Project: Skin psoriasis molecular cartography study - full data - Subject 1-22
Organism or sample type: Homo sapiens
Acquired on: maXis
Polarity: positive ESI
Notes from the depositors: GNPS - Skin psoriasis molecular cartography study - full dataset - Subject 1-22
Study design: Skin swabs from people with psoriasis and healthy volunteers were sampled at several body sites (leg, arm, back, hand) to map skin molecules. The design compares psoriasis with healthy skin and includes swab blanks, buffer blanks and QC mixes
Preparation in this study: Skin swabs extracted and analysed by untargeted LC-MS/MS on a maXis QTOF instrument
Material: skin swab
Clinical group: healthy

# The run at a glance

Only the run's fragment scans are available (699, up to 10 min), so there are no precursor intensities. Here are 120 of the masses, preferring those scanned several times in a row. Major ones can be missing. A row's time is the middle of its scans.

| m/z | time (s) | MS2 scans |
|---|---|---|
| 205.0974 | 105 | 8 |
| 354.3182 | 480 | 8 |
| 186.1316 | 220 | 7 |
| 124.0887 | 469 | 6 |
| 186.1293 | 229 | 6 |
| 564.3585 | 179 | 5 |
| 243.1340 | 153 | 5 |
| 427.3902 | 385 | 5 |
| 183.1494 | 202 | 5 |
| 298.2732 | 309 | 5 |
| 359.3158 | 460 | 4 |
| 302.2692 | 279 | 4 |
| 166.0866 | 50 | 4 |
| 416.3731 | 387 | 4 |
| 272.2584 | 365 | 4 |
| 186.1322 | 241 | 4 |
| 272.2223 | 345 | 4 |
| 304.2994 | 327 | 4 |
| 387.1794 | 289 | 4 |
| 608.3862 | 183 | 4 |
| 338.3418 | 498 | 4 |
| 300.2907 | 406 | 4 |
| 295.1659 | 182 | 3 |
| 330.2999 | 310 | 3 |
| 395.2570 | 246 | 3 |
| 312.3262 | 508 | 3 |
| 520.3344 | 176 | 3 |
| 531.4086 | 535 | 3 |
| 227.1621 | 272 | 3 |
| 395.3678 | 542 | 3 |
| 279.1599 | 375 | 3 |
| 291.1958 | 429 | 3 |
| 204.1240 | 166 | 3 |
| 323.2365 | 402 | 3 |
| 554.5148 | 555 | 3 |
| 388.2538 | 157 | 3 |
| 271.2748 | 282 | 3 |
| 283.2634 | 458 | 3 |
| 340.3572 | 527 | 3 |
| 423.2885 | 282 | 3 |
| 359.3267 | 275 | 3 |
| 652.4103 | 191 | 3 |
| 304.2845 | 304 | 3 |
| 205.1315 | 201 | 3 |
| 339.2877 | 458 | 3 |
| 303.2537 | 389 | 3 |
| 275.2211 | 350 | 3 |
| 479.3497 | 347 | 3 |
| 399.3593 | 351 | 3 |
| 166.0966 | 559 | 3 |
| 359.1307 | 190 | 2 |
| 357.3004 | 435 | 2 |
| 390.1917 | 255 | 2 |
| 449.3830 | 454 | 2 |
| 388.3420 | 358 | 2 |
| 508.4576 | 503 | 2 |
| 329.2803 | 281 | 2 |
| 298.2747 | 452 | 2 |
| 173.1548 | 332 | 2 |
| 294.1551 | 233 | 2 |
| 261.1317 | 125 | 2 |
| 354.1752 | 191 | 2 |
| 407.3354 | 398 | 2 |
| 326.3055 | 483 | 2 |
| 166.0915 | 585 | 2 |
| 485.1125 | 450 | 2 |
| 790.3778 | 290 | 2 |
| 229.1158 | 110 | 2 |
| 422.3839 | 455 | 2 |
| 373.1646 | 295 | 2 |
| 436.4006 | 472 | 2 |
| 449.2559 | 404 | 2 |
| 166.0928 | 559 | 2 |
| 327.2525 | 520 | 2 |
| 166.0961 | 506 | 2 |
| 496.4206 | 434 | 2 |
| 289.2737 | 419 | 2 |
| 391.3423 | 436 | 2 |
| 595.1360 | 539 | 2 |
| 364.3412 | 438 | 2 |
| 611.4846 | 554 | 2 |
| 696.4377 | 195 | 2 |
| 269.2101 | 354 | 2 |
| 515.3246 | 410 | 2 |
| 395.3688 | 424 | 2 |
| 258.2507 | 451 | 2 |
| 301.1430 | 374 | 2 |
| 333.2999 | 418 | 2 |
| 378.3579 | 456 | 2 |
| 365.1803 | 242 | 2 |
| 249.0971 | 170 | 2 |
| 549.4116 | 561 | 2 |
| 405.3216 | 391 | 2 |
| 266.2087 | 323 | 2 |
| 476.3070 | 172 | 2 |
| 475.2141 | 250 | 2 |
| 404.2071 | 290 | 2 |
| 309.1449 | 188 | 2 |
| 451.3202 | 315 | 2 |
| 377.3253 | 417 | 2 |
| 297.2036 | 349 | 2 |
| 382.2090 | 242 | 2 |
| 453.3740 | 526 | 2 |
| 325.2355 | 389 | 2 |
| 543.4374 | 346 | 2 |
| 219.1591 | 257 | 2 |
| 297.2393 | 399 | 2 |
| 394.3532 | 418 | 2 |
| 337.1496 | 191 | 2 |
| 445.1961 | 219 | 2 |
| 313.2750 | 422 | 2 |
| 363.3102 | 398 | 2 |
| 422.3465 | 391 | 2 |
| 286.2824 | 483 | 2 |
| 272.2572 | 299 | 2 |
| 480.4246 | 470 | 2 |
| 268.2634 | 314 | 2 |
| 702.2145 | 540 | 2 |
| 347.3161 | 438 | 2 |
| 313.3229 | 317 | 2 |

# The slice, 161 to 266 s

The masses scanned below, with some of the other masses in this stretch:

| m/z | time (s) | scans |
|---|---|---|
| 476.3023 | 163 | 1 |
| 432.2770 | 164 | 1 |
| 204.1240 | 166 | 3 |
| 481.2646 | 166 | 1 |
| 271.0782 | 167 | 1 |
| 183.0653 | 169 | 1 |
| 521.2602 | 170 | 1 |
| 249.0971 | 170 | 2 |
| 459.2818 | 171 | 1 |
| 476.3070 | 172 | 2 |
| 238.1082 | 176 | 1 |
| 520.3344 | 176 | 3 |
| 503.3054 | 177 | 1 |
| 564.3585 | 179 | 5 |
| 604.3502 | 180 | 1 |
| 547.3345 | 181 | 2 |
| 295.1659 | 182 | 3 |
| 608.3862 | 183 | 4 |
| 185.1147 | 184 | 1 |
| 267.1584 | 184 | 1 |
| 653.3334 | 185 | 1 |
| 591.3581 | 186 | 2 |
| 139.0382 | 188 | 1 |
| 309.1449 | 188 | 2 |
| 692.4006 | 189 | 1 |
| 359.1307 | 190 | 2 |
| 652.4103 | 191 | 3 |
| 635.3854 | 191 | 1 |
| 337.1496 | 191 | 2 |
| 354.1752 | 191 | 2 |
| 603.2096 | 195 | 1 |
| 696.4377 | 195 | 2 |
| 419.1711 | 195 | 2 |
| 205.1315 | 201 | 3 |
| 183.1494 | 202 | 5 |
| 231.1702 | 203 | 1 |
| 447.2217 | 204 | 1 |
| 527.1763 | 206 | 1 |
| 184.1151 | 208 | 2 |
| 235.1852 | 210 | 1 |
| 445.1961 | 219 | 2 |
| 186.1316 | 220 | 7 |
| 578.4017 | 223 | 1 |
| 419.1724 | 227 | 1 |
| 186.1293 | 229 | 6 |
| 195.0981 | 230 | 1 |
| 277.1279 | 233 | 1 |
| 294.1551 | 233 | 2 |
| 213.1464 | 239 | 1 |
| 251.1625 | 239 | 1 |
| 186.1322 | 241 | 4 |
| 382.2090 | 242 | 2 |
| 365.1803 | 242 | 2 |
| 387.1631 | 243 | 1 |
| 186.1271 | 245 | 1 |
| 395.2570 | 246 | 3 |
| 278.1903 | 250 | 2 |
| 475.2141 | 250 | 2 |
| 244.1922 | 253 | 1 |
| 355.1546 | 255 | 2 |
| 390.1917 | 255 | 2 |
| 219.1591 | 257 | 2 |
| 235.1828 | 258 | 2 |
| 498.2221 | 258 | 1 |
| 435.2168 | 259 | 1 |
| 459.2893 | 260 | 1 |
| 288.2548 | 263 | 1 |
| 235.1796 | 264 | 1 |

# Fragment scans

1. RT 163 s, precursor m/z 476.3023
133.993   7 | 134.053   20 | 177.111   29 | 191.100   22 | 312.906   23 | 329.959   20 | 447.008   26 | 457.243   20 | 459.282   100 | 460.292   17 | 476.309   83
Best ion formula, uncertain: C20H46NO11+. A better scan would help confirm this.

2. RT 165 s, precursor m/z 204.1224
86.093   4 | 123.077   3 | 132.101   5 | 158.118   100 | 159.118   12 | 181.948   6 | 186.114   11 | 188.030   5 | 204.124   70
Ion formula C9H18NO4+; adduct and structure open. A better scan would help confirm this.
Annotated peaks: 204.124: C9H18NO4+ (precursor); 158.118: C8H16NO2+ (CH2O2 lost); 132.101: C6H14NO2+ (C3H4O2 lost)

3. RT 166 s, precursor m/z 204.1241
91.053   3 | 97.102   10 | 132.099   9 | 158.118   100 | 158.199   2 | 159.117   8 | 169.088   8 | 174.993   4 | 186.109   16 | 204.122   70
Ion formula C9H18NO4+; adduct and structure open. A better scan would help confirm this.
Annotated peaks: 204.122: C9H18NO4+ (precursor); 158.118: C8H16NO2+ (CH2O2 lost); 97.102: C7H13+

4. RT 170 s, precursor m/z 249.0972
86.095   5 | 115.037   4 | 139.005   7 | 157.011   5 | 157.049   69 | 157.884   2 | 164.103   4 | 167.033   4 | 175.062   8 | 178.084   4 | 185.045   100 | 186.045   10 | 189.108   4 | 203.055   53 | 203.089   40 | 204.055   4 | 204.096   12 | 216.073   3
Likely formula C10H16O7 ([M+H]+, ion C10H17O7+). Likely class: Carboxylic acids and derivatives.
Possible structures for C10H16O7 [M+H]+ (probability): CCOC(=O)CC(O)(CC(=O)OCC)C(=O)O, p=24%; 5-ethoxy-3-ethoxycarbonyl-3-hydroxy-5-oxopentanoic acid, CCOC(=O)CC(O)(CC(=O)O)C(=O)OCC, p=13%; 2-ethoxy-2-(2-ethoxy-2-oxoethyl)butanedioic acid, CCOC(=O)CC(CC(=O)O)(OCC)C(=O)O, p=4%; not listed, p=59%
Annotated peaks: 203.055: C8H11O6+ (C2H6O lost); 185.045: C8H9O5+; 167.033: C8H7O4+; 157.049: C7H9O4+ (C3H8O3 lost)

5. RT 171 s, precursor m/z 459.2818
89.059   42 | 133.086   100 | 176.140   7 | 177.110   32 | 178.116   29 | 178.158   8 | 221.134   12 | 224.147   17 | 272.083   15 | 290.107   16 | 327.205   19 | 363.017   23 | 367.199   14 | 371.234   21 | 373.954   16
Likely decaethylene glycol, OCCOCCOCCOCCOCCOCCOCCOCCOCCOCCO (C20H42O11, [M+H]+).

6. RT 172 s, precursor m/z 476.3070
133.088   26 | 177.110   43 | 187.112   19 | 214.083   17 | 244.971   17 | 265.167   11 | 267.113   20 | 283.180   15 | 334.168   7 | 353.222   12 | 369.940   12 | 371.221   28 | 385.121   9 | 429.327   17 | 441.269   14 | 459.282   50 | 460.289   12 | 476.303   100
Elutes with scan 5, and together they fit one molecule, C20H42O11, as [M+H]+ there and [M+NH4]+ here. So this ion is probably C20H46NO11+.

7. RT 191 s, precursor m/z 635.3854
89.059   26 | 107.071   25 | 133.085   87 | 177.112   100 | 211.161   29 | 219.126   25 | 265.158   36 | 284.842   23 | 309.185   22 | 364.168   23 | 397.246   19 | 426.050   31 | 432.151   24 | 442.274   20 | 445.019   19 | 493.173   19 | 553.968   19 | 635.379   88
Likely HO-PEG14-OH, OCCOCCOCCOCCOCCOCCOCCOCCOCCOCCOCCOCCOCCOCCO (C28H58O15, [M+H]+). Likely class: Organooxygen compounds.
Possible structures for C28H58O15 [M+H]+ (probability): HO-PEG14-OH, OCCOCCOCCOCCOCCOCCOCCOCCOCCOCCOCCOCCOCCOCCO, p=85%; not listed, p=15%
Annotated peaks: 635.379: C28H59O15+ (precursor); 309.185: C21H25O2+; 265.158: C19H21O+; 177.112: C8H17O4+; 133.085: C6H13O3+; 107.071: C4H11O3+; 89.059: C4H9O2+

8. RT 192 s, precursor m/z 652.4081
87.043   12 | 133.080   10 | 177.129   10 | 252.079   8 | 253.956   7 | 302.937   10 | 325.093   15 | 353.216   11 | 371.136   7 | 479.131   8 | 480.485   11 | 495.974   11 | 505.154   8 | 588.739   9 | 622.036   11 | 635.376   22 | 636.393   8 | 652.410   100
Appears at about the same time as scan 7, and together they fit one molecule, C28H58O15, as [M+H]+ there and [M+NH4]+ here. That would make the ion C28H62NO15+.

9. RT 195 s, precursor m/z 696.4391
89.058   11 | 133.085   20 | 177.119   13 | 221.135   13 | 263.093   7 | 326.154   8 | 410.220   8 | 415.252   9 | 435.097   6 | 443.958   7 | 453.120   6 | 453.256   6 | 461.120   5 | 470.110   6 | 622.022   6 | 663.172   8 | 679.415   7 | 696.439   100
Best ion formula, uncertain: C30H66NO16+. A better scan would help confirm this.

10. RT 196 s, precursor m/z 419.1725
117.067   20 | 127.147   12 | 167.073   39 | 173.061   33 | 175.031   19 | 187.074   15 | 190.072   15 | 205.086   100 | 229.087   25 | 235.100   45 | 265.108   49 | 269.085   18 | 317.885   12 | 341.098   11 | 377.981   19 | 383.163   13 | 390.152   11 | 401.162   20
[M+H]+ of C22H26O8; probably syringaresinol, COc1cc(C2OCC3C(c4cc(OC)c(O)c(OC)c4)OCC23)cc(OC)c1O or a near isomer. A better scan would help confirm this.
Possible structures for C22H26O8 [M+H]+ (probability): syringaresinol, COc1cc(C2OCC3C(c4cc(OC)c(O)c(OC)c4)OCC23)cc(OC)c1O, p=32%; COc1cc(C2OCC3C(c4cc(O)c(OC)c(OC)c4)OCC23)cc(OC)c1O (in silico), p=3%; not listed, p=65%
Annotated peaks: 401.162: C22H25O7+ (H2O lost); 265.108: C14H17O5+; 229.087: C14H13O3+; 205.086: C12H13O3+; 173.061: C11H9O2+; 127.147: C9H19+

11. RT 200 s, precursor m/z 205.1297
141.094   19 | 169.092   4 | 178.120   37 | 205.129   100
Best ion formula, uncertain: C10H18N2NaO+. A better scan would help confirm this.
Annotated peaks: 205.129: C10H18N2NaO+ (precursor); 178.120: C9H17NNaO+ (HCN lost)

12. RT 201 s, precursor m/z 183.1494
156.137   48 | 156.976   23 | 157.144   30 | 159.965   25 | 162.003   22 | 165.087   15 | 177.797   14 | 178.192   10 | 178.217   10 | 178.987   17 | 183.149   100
Ion formula C10H19N2O+; adduct and structure open. A better scan would help confirm this.

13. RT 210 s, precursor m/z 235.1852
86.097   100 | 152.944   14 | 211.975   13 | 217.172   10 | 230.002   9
By mass alone: 86.097 C5H12N+. Commonly read as 86.097 (leucine or isoleucine immonium), though other structures fit. Tentative formulas, best first: C11H27N2OS+, score 0.17.

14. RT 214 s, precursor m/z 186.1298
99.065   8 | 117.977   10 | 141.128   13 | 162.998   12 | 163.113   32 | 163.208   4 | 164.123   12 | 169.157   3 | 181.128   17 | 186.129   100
No confident match or formula.

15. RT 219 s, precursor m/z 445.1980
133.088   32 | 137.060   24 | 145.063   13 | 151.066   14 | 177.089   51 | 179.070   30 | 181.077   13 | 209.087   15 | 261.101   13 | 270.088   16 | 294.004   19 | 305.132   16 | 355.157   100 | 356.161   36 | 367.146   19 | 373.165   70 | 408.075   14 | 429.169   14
Best ion formula, uncertain: C23H29N2O7+. A better scan would help confirm this.

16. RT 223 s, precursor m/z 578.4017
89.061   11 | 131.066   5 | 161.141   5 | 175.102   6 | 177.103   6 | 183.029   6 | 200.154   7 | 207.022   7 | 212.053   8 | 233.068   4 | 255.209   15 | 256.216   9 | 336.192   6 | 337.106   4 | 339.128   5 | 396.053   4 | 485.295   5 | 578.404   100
By mass alone: 161.141 C6H17N4O+, 89.061 C4H9O2+. Commonly read as 89.061 (polyethylene glycol unit), though other structures fit.

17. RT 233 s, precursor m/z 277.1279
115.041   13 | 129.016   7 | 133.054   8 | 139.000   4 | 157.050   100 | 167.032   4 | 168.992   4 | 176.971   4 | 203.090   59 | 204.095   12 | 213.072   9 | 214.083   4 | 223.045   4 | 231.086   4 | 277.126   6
Tentatively Triethyl citrate, CCOC(=O)CC(O)(CC(=O)OCC)C(=O)OCC (C12H20O7, [M+H]+). Likely class: Carboxylic acids and derivatives. A better scan would help confirm this.
Possible structures for C12H20O7 [M+H]+ (probability): Triethyl citrate, CCOC(=O)CC(O)(CC(=O)OCC)C(=O)OCC, p=66%; not listed, p=34%
Annotated peaks: 277.126: C12H21O7+ (precursor); 231.086: C10H15O6+ (C2H6O lost); 203.090: C9H15O5+ (C3H6O2 lost); 157.050: C7H9O4+

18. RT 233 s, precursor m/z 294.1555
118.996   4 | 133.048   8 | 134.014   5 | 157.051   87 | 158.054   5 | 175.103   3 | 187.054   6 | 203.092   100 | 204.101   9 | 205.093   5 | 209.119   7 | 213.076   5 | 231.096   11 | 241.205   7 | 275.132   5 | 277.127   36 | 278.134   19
Appears at about the same time as scan 17, and the two masses fit one molecule, C12H20O7, as [M+H]+ there and [M+NH4]+ here. Tentatively Triethyl citrate, CCOC(=O)CC(O)(CC(=O)OCC)C(=O)OCC or a related isomer (C12H20O7, [M+NH4]+).
Possible structures for C12H20O7 [M+NH4]+ (probability): Triethyl citrate, CCOC(=O)CC(O)(CC(=O)OCC)C(=O)OCC, p=44%; CCOC(=O)C1OC(C)(OCC)OC1C(=O)OCC, p=12%; CCOC(=O)C(O)C1CCC(C(O)C(=O)OCC)O1, p=8%; triethyl 1-hydroxypropane-1,2,3-tricarboxylate, CCOC(=O)CC(C(=O)OCC)C(O)C(=O)OCC, p=7%; diethyl 3-hydroxy-3-(2-methoxyacetyl)pentanedioate, CCOC(=O)CC(O)(CC(=O)OCC)C(=O)COC, p=5%; not listed, p=24%
Annotated peaks: 277.127: C12H21O7+ (NH3 lost); 213.076: C10H13O5+; 204.101: C12H14NO2+; 203.092: C9H15O5+ (C3H9NO2 lost); 157.051: C7H9O4+; 133.048: C5H9O4+

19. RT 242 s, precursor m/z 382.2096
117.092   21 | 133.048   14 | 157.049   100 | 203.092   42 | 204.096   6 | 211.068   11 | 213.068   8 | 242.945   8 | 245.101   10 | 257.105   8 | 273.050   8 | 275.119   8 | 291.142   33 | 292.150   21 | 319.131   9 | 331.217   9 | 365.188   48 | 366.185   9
Likely formula C16H28O9 ([M+NH4]+, ion C16H32NO9+). A better scan would help confirm this.
Annotated peaks: 291.142: C13H23O7+ (C3H9NO2 lost); 203.092: C9H15O5+; 157.049: C7H9O4+

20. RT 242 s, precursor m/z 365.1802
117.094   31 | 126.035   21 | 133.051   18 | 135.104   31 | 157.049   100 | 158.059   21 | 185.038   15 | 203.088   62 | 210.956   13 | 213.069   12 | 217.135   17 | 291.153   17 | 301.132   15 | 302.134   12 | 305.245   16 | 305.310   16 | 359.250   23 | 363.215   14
Comes out with scan 19, and together they fit one molecule, C16H28O9, as [M+NH4]+ there and [M+H]+ here. So this ion is probably C16H29O9+.

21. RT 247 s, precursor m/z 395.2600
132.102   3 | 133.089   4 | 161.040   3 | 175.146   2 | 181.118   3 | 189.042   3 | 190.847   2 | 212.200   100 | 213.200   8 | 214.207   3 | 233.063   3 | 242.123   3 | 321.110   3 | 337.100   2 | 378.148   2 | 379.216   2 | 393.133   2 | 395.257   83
Best ion formula, uncertain: C18H39N2O5S+. A better scan would help confirm this.
Possible structures for C18H38N2O5S [M+H]+ (probability): CCCCCCCCCC(=O)NCCC[N+](C)(C)CC(O)CS(=O)(=O)[O-], p=23%; not listed, p=77%
Annotated peaks: 395.257: C18H39N2O5S+ (precursor); 212.200: C13H26NO+

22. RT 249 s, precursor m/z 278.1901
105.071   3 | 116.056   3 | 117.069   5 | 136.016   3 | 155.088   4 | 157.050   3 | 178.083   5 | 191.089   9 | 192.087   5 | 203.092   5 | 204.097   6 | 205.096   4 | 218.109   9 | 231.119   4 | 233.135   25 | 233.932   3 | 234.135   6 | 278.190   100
Ion formula C20H24N+; adduct and structure open. A better scan would help confirm this.

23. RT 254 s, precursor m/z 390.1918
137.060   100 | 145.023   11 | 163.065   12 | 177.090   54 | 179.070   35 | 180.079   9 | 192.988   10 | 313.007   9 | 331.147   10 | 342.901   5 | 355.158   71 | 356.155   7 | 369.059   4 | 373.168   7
Tentatively Tetrahydrocurcumin, COc1cc(CCC(=O)CC(=O)CCc2ccc(O)c(OC)c2)ccc1O or a related isomer (C21H24O6, [M+NH4]+). A better scan would help confirm this.
Possible structures for C21H24O6 [M+NH4]+ (probability): Tetrahydrocurcumin, COc1cc(CCC(=O)CC(=O)CCc2ccc(O)c(OC)c2)ccc1O, p=31%; COc1ccc(CCC(=O)CC(=O)CCc2ccc(O)c(OC)c2)cc1O, p=16%; COc1cc(CCC(=O)CC(=O)CCc2ccc(O)c(CO)c2)ccc1O, p=6%; COc1cc(CCC(=O)CC(=O)CCc2ccc(CO)c(O)c2)ccc1O, p=4%; not listed, p=43%
Annotated peaks: 179.070: C10H11O3+; 177.090: C11H13O2+; 137.060: C8H9O2+

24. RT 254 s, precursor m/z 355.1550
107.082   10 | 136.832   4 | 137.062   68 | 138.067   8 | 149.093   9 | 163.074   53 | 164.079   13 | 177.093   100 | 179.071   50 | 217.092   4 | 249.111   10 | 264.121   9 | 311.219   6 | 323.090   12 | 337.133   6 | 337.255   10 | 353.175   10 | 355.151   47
Ion formula C21H23O5+; adduct and structure open. A better scan would help confirm this. Much of the strong signal is not assigned to this ion.

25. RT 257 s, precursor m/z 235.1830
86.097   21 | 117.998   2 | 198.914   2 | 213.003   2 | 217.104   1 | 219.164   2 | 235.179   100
By mass alone: 86.097 C5H12N+. Commonly read as 86.097 (leucine or isoleucine immonium), though other structures fit. Tentative formulas, best first: C11H27N2OS+, score 0.18.

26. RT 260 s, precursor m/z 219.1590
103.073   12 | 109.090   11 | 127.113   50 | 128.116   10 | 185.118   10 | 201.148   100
A weak lead: MG 8:0, C11H22O4, [M+H]+.
Annotated peaks: 201.148: C11H21O3+ (H2O lost); 185.118: C10H17O3+

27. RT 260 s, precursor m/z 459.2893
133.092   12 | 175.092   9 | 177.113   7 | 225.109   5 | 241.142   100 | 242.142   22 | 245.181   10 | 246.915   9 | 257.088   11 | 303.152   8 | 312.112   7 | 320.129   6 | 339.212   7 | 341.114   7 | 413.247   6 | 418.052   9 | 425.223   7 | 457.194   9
Comes out with scan 26, and together they fit one molecule, C11H22O4, as [M+H]+ there and [2M+Na]+ here. A weak lead: MG 8:0, C11H22O4, [2M+Na]+. Another ion of the same compound would help confirm this.
Annotated peaks: 339.212: C17H32NaO5+; 225.109: C10H18NaO4+; 177.113: C8H17O4+

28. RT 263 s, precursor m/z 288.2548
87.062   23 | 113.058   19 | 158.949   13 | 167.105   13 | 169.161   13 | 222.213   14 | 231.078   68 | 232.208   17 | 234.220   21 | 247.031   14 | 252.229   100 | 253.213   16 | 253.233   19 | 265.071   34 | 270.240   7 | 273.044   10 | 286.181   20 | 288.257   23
Ion formula C16H34NO3+; adduct and structure open. A better scan would help confirm this. Much of the strong signal is not assigned to this ion.

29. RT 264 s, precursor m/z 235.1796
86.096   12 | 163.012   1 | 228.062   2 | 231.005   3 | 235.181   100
Likely formula C14H22N2O ([M+H]+, ion C14H23N2O+).
Annotated peaks: 235.181: C14H23N2O+ (precursor); 86.096: C5H12N+

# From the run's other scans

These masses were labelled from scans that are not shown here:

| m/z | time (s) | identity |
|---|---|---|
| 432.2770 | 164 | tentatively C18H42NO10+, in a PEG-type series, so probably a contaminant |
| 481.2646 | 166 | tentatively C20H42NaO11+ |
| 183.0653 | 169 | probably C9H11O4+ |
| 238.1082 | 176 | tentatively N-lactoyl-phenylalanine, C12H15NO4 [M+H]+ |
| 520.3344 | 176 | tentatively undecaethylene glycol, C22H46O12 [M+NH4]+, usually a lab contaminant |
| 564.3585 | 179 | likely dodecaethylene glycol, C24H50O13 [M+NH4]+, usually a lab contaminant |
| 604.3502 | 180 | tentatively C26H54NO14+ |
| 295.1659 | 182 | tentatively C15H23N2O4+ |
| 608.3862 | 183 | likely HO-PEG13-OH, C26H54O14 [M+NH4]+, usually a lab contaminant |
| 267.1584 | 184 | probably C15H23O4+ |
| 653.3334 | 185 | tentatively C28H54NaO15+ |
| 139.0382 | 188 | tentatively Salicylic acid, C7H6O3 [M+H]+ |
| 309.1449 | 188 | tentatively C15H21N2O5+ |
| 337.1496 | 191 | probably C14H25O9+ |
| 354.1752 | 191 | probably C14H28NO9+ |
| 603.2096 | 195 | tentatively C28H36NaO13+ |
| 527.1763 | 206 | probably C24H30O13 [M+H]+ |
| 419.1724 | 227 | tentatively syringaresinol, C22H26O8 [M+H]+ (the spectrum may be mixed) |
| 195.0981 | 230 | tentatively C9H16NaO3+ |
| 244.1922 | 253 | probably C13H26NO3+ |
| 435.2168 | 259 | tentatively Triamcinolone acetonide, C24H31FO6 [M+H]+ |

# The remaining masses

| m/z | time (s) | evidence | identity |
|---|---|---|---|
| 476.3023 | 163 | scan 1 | tentatively C20H46NO11+, in a PEG-type series, so probably a contaminant |
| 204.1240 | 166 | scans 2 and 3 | probably C9H18NO4+ |
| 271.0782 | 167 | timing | probably [M+Na]+ of the molecule that gives 249.0971 (C10H16O7) |
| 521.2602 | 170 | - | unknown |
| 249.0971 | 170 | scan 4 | probably C10H16O7 [M+H]+ |
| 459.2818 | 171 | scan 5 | likely decaethylene glycol, C20H42O11 [M+H]+, usually a lab contaminant |
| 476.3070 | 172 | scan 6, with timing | probably [M+NH4]+ of the molecule that gives 459.2818 (likely decaethylene glycol), usually a lab contaminant |
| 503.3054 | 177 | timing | probably [M+H]+ of the molecule that gives 520.3344 (tentatively undecaethylene glycol), usually a lab contaminant |
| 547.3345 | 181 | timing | probably [M+H]+ of the molecule that gives 564.3585 (likely dodecaethylene glycol), usually a lab contaminant |
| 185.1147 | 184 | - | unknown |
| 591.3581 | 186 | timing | probably [M+H]+ of the molecule that gives 608.3862 (likely HO-PEG13-OH), usually a lab contaminant |
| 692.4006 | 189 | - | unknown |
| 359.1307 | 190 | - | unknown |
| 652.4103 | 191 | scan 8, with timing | probably [M+NH4]+ of the molecule that gives 635.3854 (likely HO-PEG14-OH), usually a lab contaminant |
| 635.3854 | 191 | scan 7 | likely HO-PEG14-OH, C28H58O15 [M+H]+, usually a lab contaminant |
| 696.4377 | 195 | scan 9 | tentatively C30H66NO16+, in a PEG-type series, so probably a contaminant |
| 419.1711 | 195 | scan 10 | likely syringaresinol or an isomer, C22H26O8 [M+H]+ |
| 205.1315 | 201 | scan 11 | tentatively C10H18N2NaO+ |
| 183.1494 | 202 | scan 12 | probably C10H19N2O+ |
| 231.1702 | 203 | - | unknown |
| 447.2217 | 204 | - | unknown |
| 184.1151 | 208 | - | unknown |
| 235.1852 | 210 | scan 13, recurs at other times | unknown (perhaps background, or a peak's tail) |
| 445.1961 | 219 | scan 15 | tentatively C23H29N2O7+ |
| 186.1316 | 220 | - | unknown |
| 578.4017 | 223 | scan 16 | unknown |
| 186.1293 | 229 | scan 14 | unknown |
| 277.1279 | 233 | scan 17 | tentatively Triethyl citrate, C12H20O7 [M+H]+, usually a lab contaminant |
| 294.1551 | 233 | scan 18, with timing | probably [M+NH4]+ of the molecule that gives 277.1279 (tentatively Triethyl citrate), usually a lab contaminant |
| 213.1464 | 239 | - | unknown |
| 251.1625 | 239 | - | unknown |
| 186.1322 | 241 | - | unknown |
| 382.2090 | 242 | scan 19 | probably C16H28O9 [M+NH4]+ |
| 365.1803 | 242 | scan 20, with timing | probably [M+H]+ of the molecule that gives 382.2090 (C16H28O9) |
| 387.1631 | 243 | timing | probably [M+Na]+ of the molecule that gives 382.2090 (C16H28O9) |
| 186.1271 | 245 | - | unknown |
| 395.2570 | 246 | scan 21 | tentatively C18H39N2O5S+ |
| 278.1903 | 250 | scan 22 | probably C20H24N+ |
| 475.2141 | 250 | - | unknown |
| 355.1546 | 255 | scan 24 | probably C21H23O5+ (the spectrum may be mixed) |
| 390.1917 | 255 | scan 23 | tentatively Tetrahydrocurcumin or an isomer, C21H24O6 [M+NH4]+ |
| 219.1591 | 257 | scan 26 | tentatively MG 8:0, C11H22O4 [M+H]+ |
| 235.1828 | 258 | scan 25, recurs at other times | unknown (perhaps background, or a peak's tail) |
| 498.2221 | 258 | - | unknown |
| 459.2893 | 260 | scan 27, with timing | probably [2M+Na]+ of the molecule that gives 219.1591 (tentatively MG 8:0) |
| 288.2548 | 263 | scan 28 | probably C16H34NO3+ (the spectrum may be mixed) |
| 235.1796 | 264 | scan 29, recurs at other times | probably C14H22N2O [M+H]+ (perhaps background, or a peak's tail) |

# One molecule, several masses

- At 170 s, 2 masses probably come from one molecule, C10H16O7: 249.0971 [M+H]+ and 271.0782 [M+Na]+.
- At 171 s, 2 masses probably come from one molecule, likely decaethylene glycol (C20H42O11), usually a lab contaminant: 459.2818 [M+H]+ and 476.3070 [M+NH4]+.
- At 176 s, 2 masses probably come from one molecule, tentatively undecaethylene glycol (C22H46O12), usually a lab contaminant: 520.3344 [M+NH4]+ and 503.3054 [M+H]+.
- At 179 s, 2 masses probably come from one molecule, likely dodecaethylene glycol (C24H50O13), usually a lab contaminant: 564.3585 [M+NH4]+ and 547.3345 [M+H]+.
- At 183 s, 2 masses probably come from one molecule, likely HO-PEG13-OH (C26H54O14), usually a lab contaminant: 608.3862 [M+NH4]+ and 591.3581 [M+H]+.
- At 191 s, 2 masses probably come from one molecule, likely HO-PEG14-OH (C28H58O15), usually a lab contaminant: 635.3854 [M+H]+ and 652.4103 [M+NH4]+.
- At 233 s, 2 masses probably come from one molecule, tentatively Triethyl citrate (C12H20O7), usually a lab contaminant: 277.1279 [M+H]+ and 294.1551 [M+NH4]+.
- At 242 s, 3 masses probably come from one molecule, C16H28O9: 382.2090 [M+NH4]+, 365.1803 [M+H]+ and 387.1631 [M+Na]+.
- At 257 s, 2 masses probably come from one molecule, tentatively MG 8:0 (C11H22O4): 219.1591 [M+H]+ and 459.2893 [2M+Na]+.